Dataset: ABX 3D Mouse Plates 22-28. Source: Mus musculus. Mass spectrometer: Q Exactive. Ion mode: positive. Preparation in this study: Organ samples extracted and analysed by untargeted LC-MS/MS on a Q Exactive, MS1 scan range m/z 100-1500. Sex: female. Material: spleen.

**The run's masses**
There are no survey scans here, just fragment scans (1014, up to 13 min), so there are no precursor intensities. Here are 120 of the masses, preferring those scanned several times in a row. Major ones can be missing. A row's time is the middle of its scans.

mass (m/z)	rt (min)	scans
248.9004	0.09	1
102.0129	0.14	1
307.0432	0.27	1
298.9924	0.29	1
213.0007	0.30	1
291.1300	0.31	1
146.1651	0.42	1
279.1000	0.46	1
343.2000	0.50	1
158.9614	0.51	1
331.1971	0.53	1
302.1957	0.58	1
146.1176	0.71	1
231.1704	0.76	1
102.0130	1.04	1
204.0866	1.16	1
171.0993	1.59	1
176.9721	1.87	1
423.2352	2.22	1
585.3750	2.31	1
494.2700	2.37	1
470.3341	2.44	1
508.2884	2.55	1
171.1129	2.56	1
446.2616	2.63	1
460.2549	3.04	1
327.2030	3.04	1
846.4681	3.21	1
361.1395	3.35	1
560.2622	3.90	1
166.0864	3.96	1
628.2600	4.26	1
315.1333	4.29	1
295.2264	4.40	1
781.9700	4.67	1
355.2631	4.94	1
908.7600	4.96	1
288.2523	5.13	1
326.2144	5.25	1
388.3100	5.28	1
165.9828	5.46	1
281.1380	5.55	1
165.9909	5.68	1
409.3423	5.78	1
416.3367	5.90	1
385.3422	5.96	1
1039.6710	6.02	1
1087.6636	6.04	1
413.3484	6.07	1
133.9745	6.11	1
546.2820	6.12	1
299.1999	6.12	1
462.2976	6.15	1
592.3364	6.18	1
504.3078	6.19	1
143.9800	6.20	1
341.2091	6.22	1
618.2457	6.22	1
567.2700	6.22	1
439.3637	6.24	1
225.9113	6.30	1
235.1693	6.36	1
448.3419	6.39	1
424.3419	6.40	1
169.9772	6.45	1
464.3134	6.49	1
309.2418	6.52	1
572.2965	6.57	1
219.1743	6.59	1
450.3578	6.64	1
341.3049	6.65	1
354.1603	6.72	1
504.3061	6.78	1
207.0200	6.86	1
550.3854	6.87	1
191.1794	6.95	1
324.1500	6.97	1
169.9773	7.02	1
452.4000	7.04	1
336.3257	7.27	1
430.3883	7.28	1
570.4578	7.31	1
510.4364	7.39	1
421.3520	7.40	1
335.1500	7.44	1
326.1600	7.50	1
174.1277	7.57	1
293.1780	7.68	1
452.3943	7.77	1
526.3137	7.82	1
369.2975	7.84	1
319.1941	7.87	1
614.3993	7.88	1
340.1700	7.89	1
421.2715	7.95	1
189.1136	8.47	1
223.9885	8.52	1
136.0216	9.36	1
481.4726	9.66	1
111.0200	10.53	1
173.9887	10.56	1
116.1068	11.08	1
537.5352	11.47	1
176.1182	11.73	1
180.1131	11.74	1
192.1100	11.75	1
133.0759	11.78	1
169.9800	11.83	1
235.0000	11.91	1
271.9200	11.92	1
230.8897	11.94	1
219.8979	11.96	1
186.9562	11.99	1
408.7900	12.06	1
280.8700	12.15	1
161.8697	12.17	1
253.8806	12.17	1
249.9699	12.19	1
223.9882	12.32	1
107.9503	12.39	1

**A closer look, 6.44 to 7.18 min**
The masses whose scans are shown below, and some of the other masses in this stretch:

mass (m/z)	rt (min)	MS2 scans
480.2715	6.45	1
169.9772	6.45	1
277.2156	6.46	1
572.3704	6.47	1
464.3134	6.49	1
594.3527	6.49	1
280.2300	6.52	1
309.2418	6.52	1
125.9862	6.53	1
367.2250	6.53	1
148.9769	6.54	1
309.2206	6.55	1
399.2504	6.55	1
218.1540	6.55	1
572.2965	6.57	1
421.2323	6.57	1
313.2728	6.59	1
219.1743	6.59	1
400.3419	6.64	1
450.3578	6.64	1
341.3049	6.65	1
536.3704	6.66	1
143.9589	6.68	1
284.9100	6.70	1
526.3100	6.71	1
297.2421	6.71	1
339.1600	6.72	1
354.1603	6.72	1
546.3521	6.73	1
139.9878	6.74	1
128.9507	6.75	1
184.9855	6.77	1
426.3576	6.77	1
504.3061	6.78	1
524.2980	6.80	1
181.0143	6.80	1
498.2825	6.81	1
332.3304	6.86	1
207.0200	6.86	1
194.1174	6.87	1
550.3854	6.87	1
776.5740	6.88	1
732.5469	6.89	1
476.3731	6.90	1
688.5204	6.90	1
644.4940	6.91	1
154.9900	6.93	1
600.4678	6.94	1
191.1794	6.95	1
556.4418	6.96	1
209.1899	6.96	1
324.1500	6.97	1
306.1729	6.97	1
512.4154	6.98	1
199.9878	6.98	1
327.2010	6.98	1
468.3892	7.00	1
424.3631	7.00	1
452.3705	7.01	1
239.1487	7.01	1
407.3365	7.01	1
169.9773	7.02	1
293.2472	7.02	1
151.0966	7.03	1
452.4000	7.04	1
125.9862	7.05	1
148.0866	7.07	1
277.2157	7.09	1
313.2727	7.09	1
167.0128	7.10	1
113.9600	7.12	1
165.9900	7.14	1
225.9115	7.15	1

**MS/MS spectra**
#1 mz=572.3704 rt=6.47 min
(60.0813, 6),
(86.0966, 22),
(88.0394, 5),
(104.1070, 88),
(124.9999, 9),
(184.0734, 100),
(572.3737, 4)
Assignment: lysophosphatidylcholine; LPC 22:4; C30H54NO7P; [M+H]+.
Peak assignments:
m/z 572.3737 precursor
m/z 184.0734 C5H15NO4P+
m/z 124.9999 C2H6O4P+
m/z 104.1070 C5H14NO+
m/z 88.0394 C3H6NO2+
m/z 86.0966 C5H12N+
m/z 60.0813 C3H10N+

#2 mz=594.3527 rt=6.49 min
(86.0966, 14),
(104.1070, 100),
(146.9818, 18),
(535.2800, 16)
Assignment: Elutes with scan 1, and together they fit one molecule, C30H54NO7P, as [M+H]+ there and [M+Na]+ here. A weak lead: LPC 22:4, C30H54NO7P, [M+Na]+. (p = 0.62).
Peak assignments:
m/z 535.2800 C27H45NaO7P+ loss of C3H9N
m/z 146.9818 C2H5NaO4P+
m/z 104.1070 C5H14NO+
m/z 86.0966 C5H12N+

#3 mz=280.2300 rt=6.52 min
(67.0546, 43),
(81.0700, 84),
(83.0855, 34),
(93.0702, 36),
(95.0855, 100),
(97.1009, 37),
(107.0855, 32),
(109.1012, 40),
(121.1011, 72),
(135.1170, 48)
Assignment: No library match. No formula scored well. Small ions: 67.0546 C5H7+.

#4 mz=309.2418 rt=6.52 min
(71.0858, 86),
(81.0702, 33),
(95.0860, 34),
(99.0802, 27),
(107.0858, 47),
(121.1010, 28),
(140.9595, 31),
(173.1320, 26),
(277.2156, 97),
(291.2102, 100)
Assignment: Best ion formula, uncertain: C19H33O3+. (p = 0.84).
Peak assignments:
m/z 277.2156 C18H29O2+ loss of CH4O
m/z 121.1010 C9H13+
m/z 107.0858 C8H11+
m/z 99.0802 C6H11O+
m/z 95.0860 C7H11+
m/z 81.0702 C6H9+
m/z 71.0858 C5H11+

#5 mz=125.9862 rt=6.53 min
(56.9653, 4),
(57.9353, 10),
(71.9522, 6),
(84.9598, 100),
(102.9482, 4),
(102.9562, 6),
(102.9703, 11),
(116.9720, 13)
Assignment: Likely inorganic or metal-containing ion. (p = 0.80)

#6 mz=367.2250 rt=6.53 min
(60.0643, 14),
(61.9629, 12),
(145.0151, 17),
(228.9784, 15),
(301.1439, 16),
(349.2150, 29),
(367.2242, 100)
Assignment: Best ion formula, uncertain: C22H32NaO3+. A better scan would help confirm this.

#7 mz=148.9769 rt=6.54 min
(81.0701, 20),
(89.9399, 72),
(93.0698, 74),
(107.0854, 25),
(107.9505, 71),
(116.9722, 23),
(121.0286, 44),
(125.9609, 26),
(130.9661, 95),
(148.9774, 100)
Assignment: Probably not a sample metabolite as such: iron adduct ion, FeC2H7NO3+. (p = 0.97)

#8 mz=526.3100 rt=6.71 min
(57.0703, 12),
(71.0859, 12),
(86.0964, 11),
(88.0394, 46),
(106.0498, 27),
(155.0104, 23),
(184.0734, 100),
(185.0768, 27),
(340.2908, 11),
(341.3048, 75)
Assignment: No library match. No formula scored well. Small ions: 106.0498 C3H8NO3+, 88.0394 C3H6NO2+, 86.0964 C5H12N+, 71.0859 C5H11+, 57.0703 C4H9+.

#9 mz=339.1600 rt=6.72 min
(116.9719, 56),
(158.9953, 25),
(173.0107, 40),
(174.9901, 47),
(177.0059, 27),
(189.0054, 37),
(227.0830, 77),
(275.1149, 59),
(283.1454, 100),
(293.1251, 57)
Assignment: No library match. No formula scored well.

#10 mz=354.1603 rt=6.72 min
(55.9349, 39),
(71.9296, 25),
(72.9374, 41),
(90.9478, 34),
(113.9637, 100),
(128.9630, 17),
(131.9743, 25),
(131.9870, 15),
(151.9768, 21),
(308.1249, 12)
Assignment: Probably not a sample metabolite as such: iron adduct ion, FeC16H30N2O3+. (p = 0.75)

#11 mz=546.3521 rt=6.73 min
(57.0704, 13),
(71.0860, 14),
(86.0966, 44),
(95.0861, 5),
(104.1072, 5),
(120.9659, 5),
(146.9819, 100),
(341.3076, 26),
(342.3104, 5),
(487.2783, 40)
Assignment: Likely formula C26H54NO7P ([M+Na]+, ion C26H54NNaO7P+). (p = 0.98). Likely class: Glycerophospholipids.
Peak assignments:
m/z 487.2783 C23H45NaO7P+ loss of C3H9N
m/z 341.3076 C24H39N+•
m/z 146.9819 C2H5NaO4P+
m/z 104.1072 C5H14NO+
m/z 95.0861 C7H11+
m/z 86.0966 C5H12N+
m/z 71.0860 C5H11+
m/z 57.0704 C4H9+

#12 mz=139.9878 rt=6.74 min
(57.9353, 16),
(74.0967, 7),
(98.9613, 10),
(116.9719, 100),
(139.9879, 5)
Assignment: Likely inorganic or metal-containing ion. A better scan would help confirm this. (p = 0.78)

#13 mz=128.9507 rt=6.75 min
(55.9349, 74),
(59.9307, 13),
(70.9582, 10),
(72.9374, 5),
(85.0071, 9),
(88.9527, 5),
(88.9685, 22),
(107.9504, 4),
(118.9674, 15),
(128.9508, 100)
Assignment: Likely inorganic or metal-containing ion. (p = 0.80)

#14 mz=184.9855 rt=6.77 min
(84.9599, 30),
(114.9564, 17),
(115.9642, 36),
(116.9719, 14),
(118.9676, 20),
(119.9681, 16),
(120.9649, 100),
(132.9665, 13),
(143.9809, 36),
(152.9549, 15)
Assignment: Likely inorganic or metal-containing ion. (p = 0.80)

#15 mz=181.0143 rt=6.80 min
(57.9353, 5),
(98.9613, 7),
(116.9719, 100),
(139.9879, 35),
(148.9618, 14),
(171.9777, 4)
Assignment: Likely inorganic or metal-containing ion. (p = 0.80)

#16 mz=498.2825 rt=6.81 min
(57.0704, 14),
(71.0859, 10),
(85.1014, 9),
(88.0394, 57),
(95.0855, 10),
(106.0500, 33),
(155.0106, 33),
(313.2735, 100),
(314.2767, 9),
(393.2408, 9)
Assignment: A weak lead: LPS 16:0, C22H44NO9P, [M+H]+. (p = 0.60).
Peak assignments:
m/z 393.2408 C19H38O6P+
m/z 313.2735 C19H37O3+
m/z 155.0106 C3H8O5P+
m/z 106.0500 C3H8NO3+
m/z 95.0855 C7H11+
m/z 88.0394 C3H6NO2+
m/z 85.1014 C6H13+
m/z 71.0859 C5H11+
m/z 57.0704 C4H9+

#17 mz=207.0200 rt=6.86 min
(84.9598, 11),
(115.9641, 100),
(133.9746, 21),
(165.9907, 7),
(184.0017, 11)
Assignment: Likely inorganic or metal-containing ion. (p = 0.80)

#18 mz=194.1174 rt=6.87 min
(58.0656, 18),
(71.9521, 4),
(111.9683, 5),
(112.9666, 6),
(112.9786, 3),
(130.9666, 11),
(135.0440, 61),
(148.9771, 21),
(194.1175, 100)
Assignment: Tentatively (4-carboxyphenyl)methyl-trimethylazanium, C[N+](C)(C)Cc1ccc(C(=O)O)cc1 (C11H16NO2, [M]+). (p = 0.53).
Structure candidates for C11H16NO2 [M]+, most likely first:
(4-carboxyphenyl)methyl-trimethylazanium, C[N+](C)(C)Cc1ccc(C(=O)O)cc1 (0.53)
none of these (0.47)
Peak assignments:
m/z 194.1175 precursor
m/z 135.0440 C8H7O2+ loss of C3H9N
m/z 58.0656 C3H8N+

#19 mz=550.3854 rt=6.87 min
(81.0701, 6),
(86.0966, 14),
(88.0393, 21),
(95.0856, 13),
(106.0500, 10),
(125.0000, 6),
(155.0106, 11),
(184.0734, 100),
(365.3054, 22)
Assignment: A weak lead: LPE 23:1, C28H56NO7P, [M+H]+. (p = 0.58).
Peak assignments:
m/z 365.3054 C23H41O3+
m/z 184.0734 C5H15NO4P+
m/z 155.0106 C3H8O5P+
m/z 125.0000 C2H6O4P+
m/z 106.0500 C3H8NO3+
m/z 95.0856 C7H11+
m/z 88.0393 C3H6NO2+
m/z 86.0966 C5H12N+
m/z 81.0701 C6H9+

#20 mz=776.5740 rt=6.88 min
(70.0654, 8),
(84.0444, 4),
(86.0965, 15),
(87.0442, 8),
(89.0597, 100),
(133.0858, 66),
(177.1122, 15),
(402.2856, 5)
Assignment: Best ion formula, uncertain: C38H82NO14+. (p = 0.59).
Structure candidates for C38H78O14 [M+NH4]+, most likely first:
CCCCCCCCCCCCOCCOCCOCCOCCOCCOCCOCCOCCOCCOCCOCCOCCOCCO (0.46)
none of these (0.54)
Peak assignments:
m/z 402.2856 C21H40NO6+
m/z 177.1122 C8H17O4+
m/z 133.0858 C6H13O3+
m/z 89.0597 C4H9O2+
m/z 87.0442 C4H7O2+

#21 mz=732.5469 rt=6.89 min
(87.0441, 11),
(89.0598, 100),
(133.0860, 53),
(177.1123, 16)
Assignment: [M+NH4]+ of C36H74O13; a weak lead is CCCCCCCCCCCCOCCOCCOCCOCCOCCOCCOCCOCCOCCOCCOCCOCCO or something close to it. (p = 0.52). Likely class: Organooxygen compounds.
Peak assignments:
m/z 177.1123 C8H17O4+
m/z 133.0860 C6H13O3+
m/z 89.0598 C4H9O2+
m/z 87.0441 C4H7O2+

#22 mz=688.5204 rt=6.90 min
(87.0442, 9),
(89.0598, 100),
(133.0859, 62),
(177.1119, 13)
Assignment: Likely formula C34H70O12 ([M+NH4]+, ion C34H74NO12+). (p = 0.89).
Structure candidates for C34H70O12 [M+NH4]+, most likely first:
CCCCCCCCCCCCOCCOCCOCCOCCOCCOCCOCCOCCOCCOCCOCCO (0.36)
CCCCCCCCCCC(C)OCCOCCOCCOCCOCCOCCOCCOCCOCCOCCOCCO (in silico) (0.04)
none of these (0.60)
Peak assignments:
m/z 177.1119 C8H17O4+
m/z 133.0859 C6H13O3+
m/z 89.0598 C4H9O2+
m/z 87.0442 C4H7O2+

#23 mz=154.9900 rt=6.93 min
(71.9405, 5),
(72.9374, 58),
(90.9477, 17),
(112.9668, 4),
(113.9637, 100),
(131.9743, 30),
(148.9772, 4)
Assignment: Likely inorganic or metal-containing ion. (p = 0.80)

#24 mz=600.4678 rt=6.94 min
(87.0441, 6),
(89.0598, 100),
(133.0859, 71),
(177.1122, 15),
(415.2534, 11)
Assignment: [M+NH4]+ of C30H62O10; probably Polidocanol, CCCCCCCCCCCCOCCOCCOCCOCCOCCOCCOCCOCCOCCO or a near isomer. (p = 0.86).
Peak assignments:
m/z 415.2534 C18H39O10+
m/z 177.1122 C8H17O4+
m/z 133.0859 C6H13O3+
m/z 89.0598 C4H9O2+
m/z 87.0441 C4H7O2+

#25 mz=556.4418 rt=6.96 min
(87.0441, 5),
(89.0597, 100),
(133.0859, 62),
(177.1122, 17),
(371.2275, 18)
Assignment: [M+NH4]+ of C28H58O9; probably Octaethylene glycol monododecyl ether, CCCCCCCCCCCCOCCOCCOCCOCCOCCOCCOCCOCCO or a near isomer. (p = 0.74).
Peak assignments:
m/z 371.2275 C16H35O9+
m/z 177.1122 C8H17O4+
m/z 133.0859 C6H13O3+
m/z 89.0597 C4H9O2+
m/z 87.0441 C4H7O2+

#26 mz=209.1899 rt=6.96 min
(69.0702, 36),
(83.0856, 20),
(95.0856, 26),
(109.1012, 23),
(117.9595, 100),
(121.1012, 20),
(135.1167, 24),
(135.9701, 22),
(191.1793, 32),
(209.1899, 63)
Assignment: Ion formula C14H25O+; adduct and structure open. (p = 1.00).
Peak assignments:
m/z 209.1899 precursor
m/z 191.1793 C14H23+ loss of H2O
m/z 135.1167 C10H15+ loss of C4H10O
m/z 121.1012 C9H13+ loss of C5H12O
m/z 109.1012 C8H13+
m/z 95.0856 C7H11+
m/z 83.0856 C6H11+
m/z 69.0702 C5H9+

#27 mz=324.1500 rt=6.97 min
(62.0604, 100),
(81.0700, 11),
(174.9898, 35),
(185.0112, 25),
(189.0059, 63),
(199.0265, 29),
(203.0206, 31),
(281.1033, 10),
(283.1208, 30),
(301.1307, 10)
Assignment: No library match. No formula scored well. Small ions: 81.0700 C6H9+, 62.0604 C2H8NO+.

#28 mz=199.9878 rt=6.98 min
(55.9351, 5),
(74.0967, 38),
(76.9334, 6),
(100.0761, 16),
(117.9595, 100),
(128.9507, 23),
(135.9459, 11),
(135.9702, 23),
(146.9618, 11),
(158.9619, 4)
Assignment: Likely inorganic or metal-containing ion. (p = 0.80)

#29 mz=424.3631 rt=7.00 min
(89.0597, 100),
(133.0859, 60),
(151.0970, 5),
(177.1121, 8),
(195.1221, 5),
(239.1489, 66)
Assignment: [M+NH4]+ of C22H46O6; probably Laureth-5, CCCCCCCCCCCCOCCOCCOCCOCCOCCO or a near isomer. (p = 0.78).
Structure candidates for C22H46O6 [M+NH4]+, most likely first:
Laureth-5, CCCCCCCCCCCCOCCOCCOCCOCCOCCO (0.49)
CCCCCCCCCCC(C)OCCOCCOCCOCCOCCO (0.17)
CCCCCCCCCC(CC)OCCOCCOCCOCCOCCO (0.09)
CCCCCCCC(CCCC)OCCOCCOCCOCCOCCO (0.04)
none of these (0.21)
Peak assignments:
m/z 239.1489 C10H23O6+
m/z 195.1221 C8H19O5+
m/z 151.0970 C6H15O4+

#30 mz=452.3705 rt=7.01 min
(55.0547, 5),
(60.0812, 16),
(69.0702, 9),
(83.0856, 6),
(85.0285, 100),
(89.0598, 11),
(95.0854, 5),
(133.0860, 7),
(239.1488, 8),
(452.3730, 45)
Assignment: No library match. No formula scored well. Small ions: 133.0860 C6H13O3+, 89.0598 C4H9O2+, 85.0285 C4H5O2+, 83.0856 C6H11+, 69.0702 C5H9+, 60.0812 C3H10N+. Commonly read as 85.0285 (the acylcarnitine marker), though other structures fit.

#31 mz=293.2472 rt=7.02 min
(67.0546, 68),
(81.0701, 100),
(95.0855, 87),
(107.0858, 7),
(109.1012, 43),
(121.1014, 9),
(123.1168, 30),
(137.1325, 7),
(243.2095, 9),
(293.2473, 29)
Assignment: Probably FA 18:3 methyl ester, C19H32O2, as [M+H]+. (p = 0.74).
Peak assignments:
m/z 293.2473 precursor
m/z 137.1325 C10H17+
m/z 123.1168 C9H15+
m/z 121.1014 C9H13+
m/z 109.1012 C8H13+
m/z 107.0858 C8H11+
m/z 95.0855 C7H11+
m/z 81.0701 C6H9+
m/z 67.0546 C5H7+

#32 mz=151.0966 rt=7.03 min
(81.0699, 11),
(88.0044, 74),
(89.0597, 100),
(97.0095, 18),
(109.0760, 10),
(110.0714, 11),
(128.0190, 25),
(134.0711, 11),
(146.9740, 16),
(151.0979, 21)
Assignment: Tentatively Triethylene glycol, OCCOCCOCCO (C6H14O4, [M+H]+).

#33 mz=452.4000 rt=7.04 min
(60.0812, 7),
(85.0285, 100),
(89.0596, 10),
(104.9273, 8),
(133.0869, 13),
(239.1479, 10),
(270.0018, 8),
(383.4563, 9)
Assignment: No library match. No formula scored well. Small ions: 89.0596 C4H9O2+, 85.0285 C4H5O2+, 60.0812 C3H10N+. Commonly read as 85.0285 (the acylcarnitine marker), though other structures fit.

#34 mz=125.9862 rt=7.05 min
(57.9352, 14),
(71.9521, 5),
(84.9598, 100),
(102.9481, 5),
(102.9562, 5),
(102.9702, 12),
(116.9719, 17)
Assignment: Likely inorganic or metal-containing ion. (p = 0.80)

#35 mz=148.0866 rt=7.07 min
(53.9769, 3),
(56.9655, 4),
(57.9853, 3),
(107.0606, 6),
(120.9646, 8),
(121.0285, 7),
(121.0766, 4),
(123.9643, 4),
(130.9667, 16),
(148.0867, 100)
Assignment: Ion formula C8H10N3+; adduct and structure open. A better scan would help confirm this.

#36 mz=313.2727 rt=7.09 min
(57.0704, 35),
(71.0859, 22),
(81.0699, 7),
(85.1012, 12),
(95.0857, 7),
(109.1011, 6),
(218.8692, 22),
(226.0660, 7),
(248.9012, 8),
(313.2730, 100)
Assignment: Best ion formula, uncertain: C19H37O3+. (p = 0.59).
Peak assignments:
m/z 313.2730 precursor
m/z 109.1011 C8H13+
m/z 95.0857 C7H11+
m/z 85.1012 C6H13+
m/z 81.0699 C6H9+
m/z 71.0859 C5H11+
m/z 57.0704 C4H9+

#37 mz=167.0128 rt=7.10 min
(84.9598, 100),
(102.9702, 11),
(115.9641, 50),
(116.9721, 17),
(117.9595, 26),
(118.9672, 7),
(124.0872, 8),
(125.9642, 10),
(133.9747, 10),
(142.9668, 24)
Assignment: Likely inorganic or metal-containing ion. (p = 0.80)

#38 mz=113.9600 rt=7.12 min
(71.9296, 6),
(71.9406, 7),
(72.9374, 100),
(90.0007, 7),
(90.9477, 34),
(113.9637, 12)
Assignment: Likely inorganic or metal-containing ion. (p = 0.80)

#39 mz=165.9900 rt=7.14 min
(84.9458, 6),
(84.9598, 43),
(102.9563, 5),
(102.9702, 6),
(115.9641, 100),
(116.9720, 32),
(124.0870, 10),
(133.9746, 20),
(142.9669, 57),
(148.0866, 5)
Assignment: Likely inorganic or metal-containing ion. (p = 0.80)

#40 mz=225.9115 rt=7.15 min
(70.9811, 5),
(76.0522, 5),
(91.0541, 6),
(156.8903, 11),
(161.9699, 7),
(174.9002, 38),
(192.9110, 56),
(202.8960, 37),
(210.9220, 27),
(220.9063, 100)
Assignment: Likely inorganic or metal-containing ion. (p = 0.80)

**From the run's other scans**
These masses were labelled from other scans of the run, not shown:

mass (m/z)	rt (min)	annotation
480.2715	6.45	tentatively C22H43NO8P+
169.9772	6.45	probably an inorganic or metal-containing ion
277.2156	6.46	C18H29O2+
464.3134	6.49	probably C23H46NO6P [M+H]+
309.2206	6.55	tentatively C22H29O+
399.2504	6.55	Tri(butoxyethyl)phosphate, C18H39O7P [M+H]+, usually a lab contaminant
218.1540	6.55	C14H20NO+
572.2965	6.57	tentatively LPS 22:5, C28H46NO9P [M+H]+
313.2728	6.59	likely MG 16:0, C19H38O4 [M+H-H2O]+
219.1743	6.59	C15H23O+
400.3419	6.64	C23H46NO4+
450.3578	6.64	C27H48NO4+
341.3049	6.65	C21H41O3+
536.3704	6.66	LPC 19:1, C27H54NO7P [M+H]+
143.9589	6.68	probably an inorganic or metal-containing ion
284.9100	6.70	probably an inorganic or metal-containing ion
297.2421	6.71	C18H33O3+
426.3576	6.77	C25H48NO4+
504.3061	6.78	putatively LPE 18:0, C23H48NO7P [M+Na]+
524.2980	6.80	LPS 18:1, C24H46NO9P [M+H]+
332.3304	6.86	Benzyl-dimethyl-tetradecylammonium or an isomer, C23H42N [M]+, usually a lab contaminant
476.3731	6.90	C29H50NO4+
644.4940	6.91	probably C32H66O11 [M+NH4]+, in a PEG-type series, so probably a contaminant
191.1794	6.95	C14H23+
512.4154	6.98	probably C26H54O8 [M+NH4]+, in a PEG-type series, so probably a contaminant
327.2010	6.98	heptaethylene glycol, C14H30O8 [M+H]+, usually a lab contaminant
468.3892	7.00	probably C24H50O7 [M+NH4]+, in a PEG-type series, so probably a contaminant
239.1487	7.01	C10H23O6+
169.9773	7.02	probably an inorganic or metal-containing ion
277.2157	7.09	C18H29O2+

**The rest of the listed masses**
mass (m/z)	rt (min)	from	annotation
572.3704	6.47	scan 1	LPC 22:4, C30H54NO7P [M+H]+
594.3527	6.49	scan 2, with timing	probably [M+Na]+ of the molecule that gives 572.3704 (LPC 22:4)
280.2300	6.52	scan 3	unassigned
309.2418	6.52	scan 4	tentatively C19H33O3+
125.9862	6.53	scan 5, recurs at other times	probably an inorganic or metal-containing ion (perhaps background, or a peak's tail)
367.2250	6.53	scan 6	tentatively C22H32NaO3+
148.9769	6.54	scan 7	probably an iron adduct ion
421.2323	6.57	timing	probably [M+Na]+ of the molecule that gives 399.2504 (Tri(butoxyethyl)phosphate), usually a lab contaminant
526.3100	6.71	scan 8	unassigned
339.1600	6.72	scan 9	unassigned
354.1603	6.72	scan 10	probably an iron adduct ion
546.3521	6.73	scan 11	probably C26H54NO7P [M+Na]+
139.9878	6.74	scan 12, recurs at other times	probably an inorganic or metal-containing ion (perhaps background, or a peak's tail)
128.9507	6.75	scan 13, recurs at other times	probably an inorganic or metal-containing ion (perhaps background, or a peak's tail)
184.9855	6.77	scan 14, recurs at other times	probably an inorganic or metal-containing ion (perhaps background, or a peak's tail)
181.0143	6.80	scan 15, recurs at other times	probably an inorganic or metal-containing ion (perhaps background, or a peak's tail)
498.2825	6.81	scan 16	tentatively LPS 16:0, C22H44NO9P [M+H]+
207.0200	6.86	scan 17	probably an inorganic or metal-containing ion
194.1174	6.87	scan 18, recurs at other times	tentatively (4-carboxyphenyl)methyl-trimethylazanium, C11H16NO2 [M]+, usually a lab contaminant (perhaps background, or a peak's tail)
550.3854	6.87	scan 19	tentatively LPE 23:1, C28H56NO7P [M+H]+
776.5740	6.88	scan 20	tentatively C38H82NO14+, in a PEG-type series, so probably a contaminant
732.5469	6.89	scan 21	tentatively CCCCCCCCCCCCOCCOCCOCCOCCOCCOCCOCCOCCOCCOCCOCCOCCO or an isomer, C36H74O13 [M+NH4]+, usually a lab contaminant
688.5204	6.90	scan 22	probably C34H70O12 [M+NH4]+, in a PEG-type series, so probably a contaminant
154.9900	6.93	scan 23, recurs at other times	probably an inorganic or metal-containing ion (perhaps background, or a peak's tail)
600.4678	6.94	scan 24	likely Polidocanol or an isomer, C30H62O10 [M+NH4]+, usually a lab contaminant
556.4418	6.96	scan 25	likely Octaethylene glycol monododecyl ether or an isomer, C28H58O9 [M+NH4]+, usually a lab contaminant
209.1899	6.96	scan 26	C14H25O+
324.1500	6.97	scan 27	unassigned
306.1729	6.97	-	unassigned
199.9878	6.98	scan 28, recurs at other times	probably an inorganic or metal-containing ion (perhaps background, or a peak's tail)
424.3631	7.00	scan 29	likely Laureth-5 or an isomer, C22H46O6 [M+NH4]+, usually a lab contaminant
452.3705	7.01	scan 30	unassigned
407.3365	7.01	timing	probably [M+H]+ of the molecule that gives 424.3631 (likely Laureth-5 or an isomer), usually a lab contaminant
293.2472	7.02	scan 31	likely FA 18:3 methyl ester, C19H32O2 [M+H]+
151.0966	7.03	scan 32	tentatively Triethylene glycol, C6H14O4 [M+H]+, usually a lab contaminant
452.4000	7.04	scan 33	unassigned
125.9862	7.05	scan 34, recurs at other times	probably an inorganic or metal-containing ion (perhaps background, or a peak's tail)
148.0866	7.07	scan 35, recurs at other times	probably C8H10N3+ (perhaps background, or a peak's tail)
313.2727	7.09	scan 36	tentatively C19H37O3+
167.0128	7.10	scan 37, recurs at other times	probably an inorganic or metal-containing ion (perhaps background, or a peak's tail)
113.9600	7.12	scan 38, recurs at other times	probably an inorganic or metal-containing ion (perhaps background, or a peak's tail)
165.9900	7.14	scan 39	probably an inorganic or metal-containing ion
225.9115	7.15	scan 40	probably an inorganic or metal-containing ion

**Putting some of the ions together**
- At 6.47 min, 2 masses probably come from one molecule, LPC 22:4 (C30H54NO7P): 572.3704 [M+H]+ and 594.3527 [M+Na]+.
- At 6.55 min, 2 masses probably come from one molecule, Tri(butoxyethyl)phosphate (C18H39O7P), usually a lab contaminant: 399.2504 [M+H]+ and 421.2323 [M+Na]+.
- At 7.00 min, 2 masses probably come from one molecule, likely Laureth-5 or an isomer (C22H46O6), usually a lab contaminant: 424.3631 [M+NH4]+ and 407.3365 [M+H]+.